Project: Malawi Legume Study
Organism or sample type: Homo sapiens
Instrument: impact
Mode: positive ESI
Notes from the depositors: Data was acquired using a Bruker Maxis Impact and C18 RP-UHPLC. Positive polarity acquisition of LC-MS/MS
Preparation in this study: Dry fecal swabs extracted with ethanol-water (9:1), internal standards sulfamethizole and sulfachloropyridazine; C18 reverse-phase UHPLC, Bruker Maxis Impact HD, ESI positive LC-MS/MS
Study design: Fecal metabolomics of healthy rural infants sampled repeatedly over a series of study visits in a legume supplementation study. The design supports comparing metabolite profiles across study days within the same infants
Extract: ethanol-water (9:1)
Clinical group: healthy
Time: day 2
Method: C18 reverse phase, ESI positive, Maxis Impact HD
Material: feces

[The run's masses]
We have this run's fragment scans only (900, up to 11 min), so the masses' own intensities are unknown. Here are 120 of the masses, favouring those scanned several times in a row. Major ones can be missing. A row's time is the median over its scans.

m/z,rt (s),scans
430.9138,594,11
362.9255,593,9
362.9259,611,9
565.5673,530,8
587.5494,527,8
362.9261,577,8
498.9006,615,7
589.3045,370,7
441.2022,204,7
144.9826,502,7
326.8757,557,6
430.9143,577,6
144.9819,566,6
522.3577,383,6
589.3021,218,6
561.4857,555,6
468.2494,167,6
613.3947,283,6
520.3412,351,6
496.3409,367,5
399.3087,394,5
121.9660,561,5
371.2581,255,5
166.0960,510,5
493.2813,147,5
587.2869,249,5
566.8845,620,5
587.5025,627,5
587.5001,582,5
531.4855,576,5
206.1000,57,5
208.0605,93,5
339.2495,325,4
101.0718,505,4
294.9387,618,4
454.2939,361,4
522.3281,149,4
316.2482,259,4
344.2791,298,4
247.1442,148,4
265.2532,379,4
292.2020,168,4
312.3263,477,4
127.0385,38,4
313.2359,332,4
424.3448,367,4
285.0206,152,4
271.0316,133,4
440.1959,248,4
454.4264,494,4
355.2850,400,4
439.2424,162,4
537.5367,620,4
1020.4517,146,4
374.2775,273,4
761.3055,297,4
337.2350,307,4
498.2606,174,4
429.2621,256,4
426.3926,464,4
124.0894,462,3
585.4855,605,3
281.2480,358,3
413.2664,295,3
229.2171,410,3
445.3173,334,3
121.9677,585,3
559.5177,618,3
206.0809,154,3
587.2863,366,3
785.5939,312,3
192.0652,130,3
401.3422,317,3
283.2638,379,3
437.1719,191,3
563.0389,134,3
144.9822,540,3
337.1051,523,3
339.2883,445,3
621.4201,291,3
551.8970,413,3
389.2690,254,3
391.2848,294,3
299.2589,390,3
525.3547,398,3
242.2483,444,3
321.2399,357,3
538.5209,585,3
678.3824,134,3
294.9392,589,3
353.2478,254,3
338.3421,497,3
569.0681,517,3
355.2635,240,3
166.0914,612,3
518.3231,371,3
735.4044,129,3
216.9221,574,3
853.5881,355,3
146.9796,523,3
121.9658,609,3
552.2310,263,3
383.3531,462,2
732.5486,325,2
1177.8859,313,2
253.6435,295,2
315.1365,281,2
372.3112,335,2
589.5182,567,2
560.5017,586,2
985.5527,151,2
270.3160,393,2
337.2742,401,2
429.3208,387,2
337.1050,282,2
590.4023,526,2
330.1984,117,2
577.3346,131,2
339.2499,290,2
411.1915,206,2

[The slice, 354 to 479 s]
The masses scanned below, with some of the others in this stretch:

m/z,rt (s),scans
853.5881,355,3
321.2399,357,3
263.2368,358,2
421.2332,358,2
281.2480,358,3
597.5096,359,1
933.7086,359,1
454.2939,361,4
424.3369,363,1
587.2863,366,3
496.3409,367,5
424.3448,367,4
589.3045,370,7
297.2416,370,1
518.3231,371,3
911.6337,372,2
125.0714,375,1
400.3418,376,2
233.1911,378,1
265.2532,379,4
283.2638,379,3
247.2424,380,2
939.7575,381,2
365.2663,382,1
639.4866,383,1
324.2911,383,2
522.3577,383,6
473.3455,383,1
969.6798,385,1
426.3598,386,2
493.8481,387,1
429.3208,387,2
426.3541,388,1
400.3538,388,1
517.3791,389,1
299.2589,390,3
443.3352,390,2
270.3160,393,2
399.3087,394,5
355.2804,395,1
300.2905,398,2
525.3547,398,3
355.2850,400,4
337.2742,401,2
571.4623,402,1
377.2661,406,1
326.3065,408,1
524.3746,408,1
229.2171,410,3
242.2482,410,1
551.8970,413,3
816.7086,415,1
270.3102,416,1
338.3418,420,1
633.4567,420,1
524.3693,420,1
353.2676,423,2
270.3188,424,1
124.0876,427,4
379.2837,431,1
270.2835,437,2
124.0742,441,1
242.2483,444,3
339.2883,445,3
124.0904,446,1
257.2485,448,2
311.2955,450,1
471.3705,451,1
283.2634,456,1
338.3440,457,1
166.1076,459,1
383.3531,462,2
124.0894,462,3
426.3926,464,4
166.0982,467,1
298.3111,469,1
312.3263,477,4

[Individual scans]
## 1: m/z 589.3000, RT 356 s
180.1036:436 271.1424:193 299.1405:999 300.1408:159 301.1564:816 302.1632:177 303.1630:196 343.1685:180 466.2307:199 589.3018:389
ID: Best ion formula, uncertain: C33H41N4O6+. A better scan would help confirm this. (p = 0.75).
Peak assignments: m/z 589.3018 precursor; m/z 302.1632 C17H22N2O3+•; m/z 301.1564 C17H21N2O3+; m/z 299.1405 C17H19N2O3+; m/z 271.1424 C13H21NO5+•
Chance of each structure for C33H40N4O6 [M+H]+: C=CC1=C(C)C(CC2=NC(=Cc3[nH]c(CC4NC(=O)C(C)=C4CC)c(C)c3CCC(=O)O)C(CCC(=O)O)=C2C)NC1=O 23%; other 77%

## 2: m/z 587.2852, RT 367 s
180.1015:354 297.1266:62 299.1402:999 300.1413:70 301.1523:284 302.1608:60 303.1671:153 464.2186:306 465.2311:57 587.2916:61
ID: Likely formula C33H38N4O6 ([M+H]+, ion C33H39N4O6+). (p = 0.94). Class: Tetrapyrroles and derivatives.
Peak assignments: m/z 587.2916 precursor; m/z 464.2186 C26H30N3O5+ (C7H9NO lost); m/z 303.1671 C12H23N4O5+; m/z 302.1608 C14H24NO6+; m/z 299.1402 C17H19N2O3+; m/z 180.1015 C10H14NO2+

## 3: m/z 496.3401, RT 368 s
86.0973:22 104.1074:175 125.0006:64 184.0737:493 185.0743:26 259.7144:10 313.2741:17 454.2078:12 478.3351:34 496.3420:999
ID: LPC 16:0, C24H50NO7P, [M+H]+; lysophosphatidylcholine by its class-specific fragments. The spectrum gives chain length, not branching or attachment site.
Peak assignments: m/z 496.3420 precursor; m/z 184.0737 C5H15NO4P+; m/z 125.0006 C2H6O4P+; m/z 104.1074 C5H14NO+; m/z 86.0973 C5H12N+

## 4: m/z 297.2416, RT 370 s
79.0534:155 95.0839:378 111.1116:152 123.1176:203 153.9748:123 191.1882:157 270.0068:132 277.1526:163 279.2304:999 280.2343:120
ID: The ion is C18H33O3+. A better scan would help confirm this. Much of the strong signal is not assigned to this ion.

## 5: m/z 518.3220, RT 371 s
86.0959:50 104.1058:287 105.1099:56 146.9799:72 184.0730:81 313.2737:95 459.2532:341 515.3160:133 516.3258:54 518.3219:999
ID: Elutes with scan 3, and together they fit one molecule, C24H50NO7P, as [M+H]+ there and [M+Na]+ here. So this ion is probably C24H50NNaO7P+.

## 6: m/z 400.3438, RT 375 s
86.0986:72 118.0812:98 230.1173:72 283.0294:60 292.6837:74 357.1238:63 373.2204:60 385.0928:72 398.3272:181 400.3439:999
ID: The ion is C23H46NO4+. A better scan would help confirm this.

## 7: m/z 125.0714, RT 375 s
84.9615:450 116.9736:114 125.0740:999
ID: Best ion formula, uncertain: C6H9N2O+. A better scan would help confirm this.

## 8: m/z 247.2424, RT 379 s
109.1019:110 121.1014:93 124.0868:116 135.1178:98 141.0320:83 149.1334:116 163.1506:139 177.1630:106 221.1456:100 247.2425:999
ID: The ion is C18H31+.

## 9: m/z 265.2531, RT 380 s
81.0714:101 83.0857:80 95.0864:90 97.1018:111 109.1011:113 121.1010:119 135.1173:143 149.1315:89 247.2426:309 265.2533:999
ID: The ion is C18H33O+. (p = 1.00). Class: Fatty Acyls.
Peak assignments: m/z 265.2533 precursor; m/z 247.2426 C18H31+ (H2O lost); m/z 135.1173 C10H15+ (C8H18O lost); m/z 121.1010 C9H13+ (C9H20O lost); m/z 109.1011 C8H13+ (C10H20O lost); m/z 97.1018 C7H13+ (C11H20O lost); m/z 95.0864 C7H11+ (C11H22O lost); m/z 83.0857 C6H11+ (C12H22O lost)

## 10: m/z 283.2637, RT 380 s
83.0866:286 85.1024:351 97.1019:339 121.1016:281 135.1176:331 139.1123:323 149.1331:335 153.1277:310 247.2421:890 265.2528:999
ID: The ion is C18H35O2+. (p = 1.00).
Peak assignments: m/z 265.2528 C18H33O+ (H2O lost); m/z 247.2421 C18H31+ (2 H2O lost); m/z 153.1277 C10H17O+ (C8H18O lost); m/z 149.1331 C11H17+; m/z 139.1123 C9H15O+ (C9H20O lost); m/z 135.1176 C10H15+; m/z 121.1016 C9H13+; m/z 97.1019 C7H13+ (C11H22O2 lost); m/z 83.0866 C6H11+

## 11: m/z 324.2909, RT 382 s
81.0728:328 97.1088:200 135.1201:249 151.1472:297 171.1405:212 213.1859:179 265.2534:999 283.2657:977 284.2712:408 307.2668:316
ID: The ion is C20H38NO2+.

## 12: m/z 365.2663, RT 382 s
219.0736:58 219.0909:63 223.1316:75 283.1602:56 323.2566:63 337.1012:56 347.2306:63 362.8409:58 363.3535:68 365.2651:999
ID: Best ion formula, uncertain: C20H38NaO4+. This ion alone may not settle the call.

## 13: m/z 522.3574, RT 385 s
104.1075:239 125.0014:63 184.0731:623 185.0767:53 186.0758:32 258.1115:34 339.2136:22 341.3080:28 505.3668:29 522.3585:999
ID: Fragments are those of a lysophosphatidylcholine. Mass fits LPC 18:1, C26H52NO7P, as [M+H]+.
Peak assignments: m/z 522.3585 precursor; m/z 258.1115 C8H21NO6P+; m/z 184.0731 C5H15NO4P+; m/z 104.1075 C5H14NO+

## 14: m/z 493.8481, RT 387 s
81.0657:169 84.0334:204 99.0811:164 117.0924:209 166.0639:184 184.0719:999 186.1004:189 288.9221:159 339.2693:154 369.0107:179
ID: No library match. No formula scored well. Low-mass fragments fit 99.0811 C6H11O+.

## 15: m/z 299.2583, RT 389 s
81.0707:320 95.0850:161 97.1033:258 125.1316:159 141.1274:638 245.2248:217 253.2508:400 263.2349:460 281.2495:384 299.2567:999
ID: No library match. No formula scored well. Low-mass fragments fit 95.0850 C7H11+.

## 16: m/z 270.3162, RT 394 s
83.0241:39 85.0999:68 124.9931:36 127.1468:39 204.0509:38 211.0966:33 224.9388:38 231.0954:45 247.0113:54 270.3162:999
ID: Best ion formula, uncertain: C18H40N+. A better scan would help confirm this.

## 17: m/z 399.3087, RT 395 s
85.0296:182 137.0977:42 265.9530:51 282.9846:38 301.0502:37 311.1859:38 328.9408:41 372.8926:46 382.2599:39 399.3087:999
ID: The ion is C21H44NaO5+. This ion alone may not settle the call.

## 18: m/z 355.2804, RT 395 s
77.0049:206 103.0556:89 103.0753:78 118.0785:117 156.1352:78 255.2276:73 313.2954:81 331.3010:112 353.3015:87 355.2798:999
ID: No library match. No formula scored well. Low-mass fragments fit 103.0753 C5H11O2+.

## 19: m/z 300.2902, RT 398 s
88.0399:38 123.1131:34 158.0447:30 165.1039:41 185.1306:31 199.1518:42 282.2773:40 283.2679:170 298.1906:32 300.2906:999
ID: Likely formula C18H37NO2 ([M+H]+, ion C18H38NO2+).

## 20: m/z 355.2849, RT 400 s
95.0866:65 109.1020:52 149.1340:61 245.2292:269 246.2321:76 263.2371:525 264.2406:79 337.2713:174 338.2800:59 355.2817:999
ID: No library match. No formula scored well. Low-mass fragments fit 109.1020 C8H13+.

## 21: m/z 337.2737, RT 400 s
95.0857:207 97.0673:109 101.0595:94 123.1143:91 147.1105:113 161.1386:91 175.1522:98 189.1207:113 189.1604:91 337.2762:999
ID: The ion is C21H37O3+.

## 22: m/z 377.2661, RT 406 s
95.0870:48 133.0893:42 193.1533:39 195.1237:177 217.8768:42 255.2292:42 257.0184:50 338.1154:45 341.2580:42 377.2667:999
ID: Best ion formula, uncertain: C21H38NaO4+. A better scan would help confirm this.

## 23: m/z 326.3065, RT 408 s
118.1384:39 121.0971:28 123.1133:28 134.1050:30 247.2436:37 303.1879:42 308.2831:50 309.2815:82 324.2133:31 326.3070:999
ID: Best ion formula, uncertain: C20H40NO2+.

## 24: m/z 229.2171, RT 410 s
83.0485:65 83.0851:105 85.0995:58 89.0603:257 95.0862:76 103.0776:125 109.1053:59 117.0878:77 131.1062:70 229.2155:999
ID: Likely formula C14H28O2 ([M+H]+, ion C14H29O2+). (p = 0.94). Class: Fatty Acyls.
Peak assignments: m/z 229.2155 precursor; m/z 131.1062 C7H15O2+ (C7H14 lost); m/z 95.0862 C7H11+; m/z 83.0851 C6H11+ (C8H18O2 lost); m/z 83.0485 C5H7O+

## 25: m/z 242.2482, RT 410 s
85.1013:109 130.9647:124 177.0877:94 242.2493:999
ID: Best ion formula, uncertain: C15H32NO+.

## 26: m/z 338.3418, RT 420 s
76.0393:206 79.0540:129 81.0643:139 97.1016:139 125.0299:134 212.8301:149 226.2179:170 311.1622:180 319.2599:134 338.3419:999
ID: The ion is C22H44NO+. A better scan would help confirm this.

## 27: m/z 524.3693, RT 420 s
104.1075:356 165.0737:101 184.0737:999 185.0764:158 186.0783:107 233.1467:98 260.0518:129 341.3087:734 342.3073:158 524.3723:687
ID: Level 3: LPC 18:0 | C26H54NO7P | [M+H]+. The spectrum gives chain length, not branching or attachment site.
Peak assignments: m/z 524.3723 precursor; m/z 341.3087 C24H39N+•; m/z 184.0737 C5H15NO4P+; m/z 104.1075 C5H14NO+

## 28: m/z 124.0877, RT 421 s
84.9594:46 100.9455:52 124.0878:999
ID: Best ion formula, uncertain: C6H10N3+. A better scan would help confirm this.

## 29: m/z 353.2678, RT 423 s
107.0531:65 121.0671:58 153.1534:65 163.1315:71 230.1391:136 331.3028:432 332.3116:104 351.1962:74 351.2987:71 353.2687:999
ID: Best ion formula, uncertain: C21H37O4+. A better scan would help confirm this.

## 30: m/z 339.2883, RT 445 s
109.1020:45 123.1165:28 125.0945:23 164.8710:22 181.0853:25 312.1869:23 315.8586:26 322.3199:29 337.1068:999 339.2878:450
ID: Best ion formula, uncertain: C21H39O3+. A better scan would help confirm this. Much of the strong signal is not assigned to this ion.

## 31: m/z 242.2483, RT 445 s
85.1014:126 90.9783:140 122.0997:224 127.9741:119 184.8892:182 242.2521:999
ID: The ion is C15H32NO+. A better scan would help confirm this.

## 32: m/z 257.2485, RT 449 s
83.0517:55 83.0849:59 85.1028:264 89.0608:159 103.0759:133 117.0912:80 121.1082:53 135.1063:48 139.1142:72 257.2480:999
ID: The ion is C16H33O2+.

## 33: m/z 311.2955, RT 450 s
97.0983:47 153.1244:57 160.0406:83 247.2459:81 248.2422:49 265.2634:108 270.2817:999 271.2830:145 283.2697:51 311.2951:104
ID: The ion is C20H39O2+. A better scan would help confirm this. Much of the strong signal is not assigned to this ion.

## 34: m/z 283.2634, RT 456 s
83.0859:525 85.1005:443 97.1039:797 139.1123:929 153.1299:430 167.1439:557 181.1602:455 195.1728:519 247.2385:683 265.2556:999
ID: The ion is C18H35O2+. Much of the strong signal is not assigned to this ion.

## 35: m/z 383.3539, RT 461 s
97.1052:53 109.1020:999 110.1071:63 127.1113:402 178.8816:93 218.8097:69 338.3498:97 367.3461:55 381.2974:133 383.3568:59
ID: The ion is C24H47O3+. A better scan would help confirm this. (p = 0.94).
Peak assignments: m/z 383.3568 precursor; m/z 127.1113 C8H15O+; m/z 109.1020 C8H13+

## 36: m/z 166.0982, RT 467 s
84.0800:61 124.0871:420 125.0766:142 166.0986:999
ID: Likely formula C8H11N3O ([M+H]+, ion C8H12N3O+). A better scan would help confirm this. (p = 0.78).
Peak assignments: m/z 166.0986 precursor; m/z 124.0871 C6H10N3+ (C2H2O lost); m/z 84.0800 C5H10N+ (C3H2N2O lost)
Chance of each structure for C8H11N3O [M+H]+: N-(4,6-dimethylpyrimidin-2-yl)acetamide, CC(=O)Nc1nc(C)cc(C)n1 28%; N-(2,4-diaminophenyl)acetamide, CC(=O)Nc1ccc(N)cc1N 4%; other 68%

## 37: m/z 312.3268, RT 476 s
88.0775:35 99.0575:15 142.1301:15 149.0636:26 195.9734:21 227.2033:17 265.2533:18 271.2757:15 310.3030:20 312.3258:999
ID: Best ion formula, uncertain: C20H42NO+. A better scan would help confirm this.

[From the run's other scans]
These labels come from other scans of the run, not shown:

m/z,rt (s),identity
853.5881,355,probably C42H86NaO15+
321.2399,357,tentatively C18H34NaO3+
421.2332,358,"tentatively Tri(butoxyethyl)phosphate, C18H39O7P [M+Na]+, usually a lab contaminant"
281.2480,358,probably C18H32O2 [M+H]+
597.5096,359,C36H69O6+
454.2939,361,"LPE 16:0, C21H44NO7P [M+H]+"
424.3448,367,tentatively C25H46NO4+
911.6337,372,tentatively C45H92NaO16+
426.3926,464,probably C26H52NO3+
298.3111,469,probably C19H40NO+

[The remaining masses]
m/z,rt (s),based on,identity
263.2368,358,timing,probably [M+H-H2O]+ of the molecule that gives 281.2480 (C18H32O2)
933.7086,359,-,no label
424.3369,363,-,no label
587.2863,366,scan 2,probably C33H38N4O6 [M+H]+
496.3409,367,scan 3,"LPC 16:0, C24H50NO7P [M+H]+"
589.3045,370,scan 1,tentatively C33H41N4O6+
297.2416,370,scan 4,probably C18H33O3+ (the spectrum may be mixed)
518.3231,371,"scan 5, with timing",probably [M+Na]+ of the molecule that gives 496.3409 (LPC 16:0)
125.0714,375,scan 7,tentatively C6H9N2O+
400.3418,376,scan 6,probably C23H46NO4+
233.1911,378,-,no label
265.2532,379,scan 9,C18H33O+
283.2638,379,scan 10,C18H35O2+
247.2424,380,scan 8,probably C18H31+
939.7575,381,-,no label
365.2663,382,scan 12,tentatively C20H38NaO4+
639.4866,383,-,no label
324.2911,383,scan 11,probably C20H38NO2+
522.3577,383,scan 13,"LPC 18:1, C26H52NO7P [M+H]+"
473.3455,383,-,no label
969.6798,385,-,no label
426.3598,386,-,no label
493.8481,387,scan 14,no label
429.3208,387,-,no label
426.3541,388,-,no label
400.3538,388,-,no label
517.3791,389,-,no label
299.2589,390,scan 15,no label
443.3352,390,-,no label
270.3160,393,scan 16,tentatively C18H40N+
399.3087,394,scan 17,probably C21H44NaO5+
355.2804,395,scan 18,no label
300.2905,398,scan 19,probably C18H37NO2 [M+H]+
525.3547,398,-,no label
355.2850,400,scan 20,no label
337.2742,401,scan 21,probably C21H37O3+
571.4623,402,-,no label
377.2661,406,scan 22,tentatively C21H38NaO4+
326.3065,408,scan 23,tentatively C20H40NO2+
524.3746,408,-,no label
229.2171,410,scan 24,probably C14H28O2 [M+H]+
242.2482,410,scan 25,tentatively C15H32NO+
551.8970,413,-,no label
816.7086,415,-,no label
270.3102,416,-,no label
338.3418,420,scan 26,probably C22H44NO+
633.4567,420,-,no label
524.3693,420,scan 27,"LPC 18:0, C26H54NO7P [M+H]+"
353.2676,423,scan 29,tentatively C21H37O4+
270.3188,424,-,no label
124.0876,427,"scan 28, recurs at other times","tentatively C6H10N3+ (perhaps background, or a peak's tail)"
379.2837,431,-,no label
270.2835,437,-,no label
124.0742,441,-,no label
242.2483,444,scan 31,probably C15H32NO+
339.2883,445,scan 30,tentatively C21H39O3+ (the spectrum may be mixed)
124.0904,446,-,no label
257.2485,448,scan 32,probably C16H33O2+
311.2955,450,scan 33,probably C20H39O2+ (the spectrum may be mixed)
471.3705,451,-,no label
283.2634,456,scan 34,probably C18H35O2+ (the spectrum may be mixed)
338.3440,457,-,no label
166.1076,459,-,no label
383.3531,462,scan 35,probably C24H47O3+
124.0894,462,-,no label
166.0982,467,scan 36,probably C8H11N3O [M+H]+
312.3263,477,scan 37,tentatively C20H42NO+

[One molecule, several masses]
- At 358 s, 2 masses probably come from one molecule, C18H32O2: 281.2480 [M+H]+ and 263.2368 [M+H-H2O]+.
- At 367 s, 2 masses probably come from one molecule, LPC 16:0 (C24H50NO7P): 496.3409 [M+H]+ and 518.3231 [M+Na]+.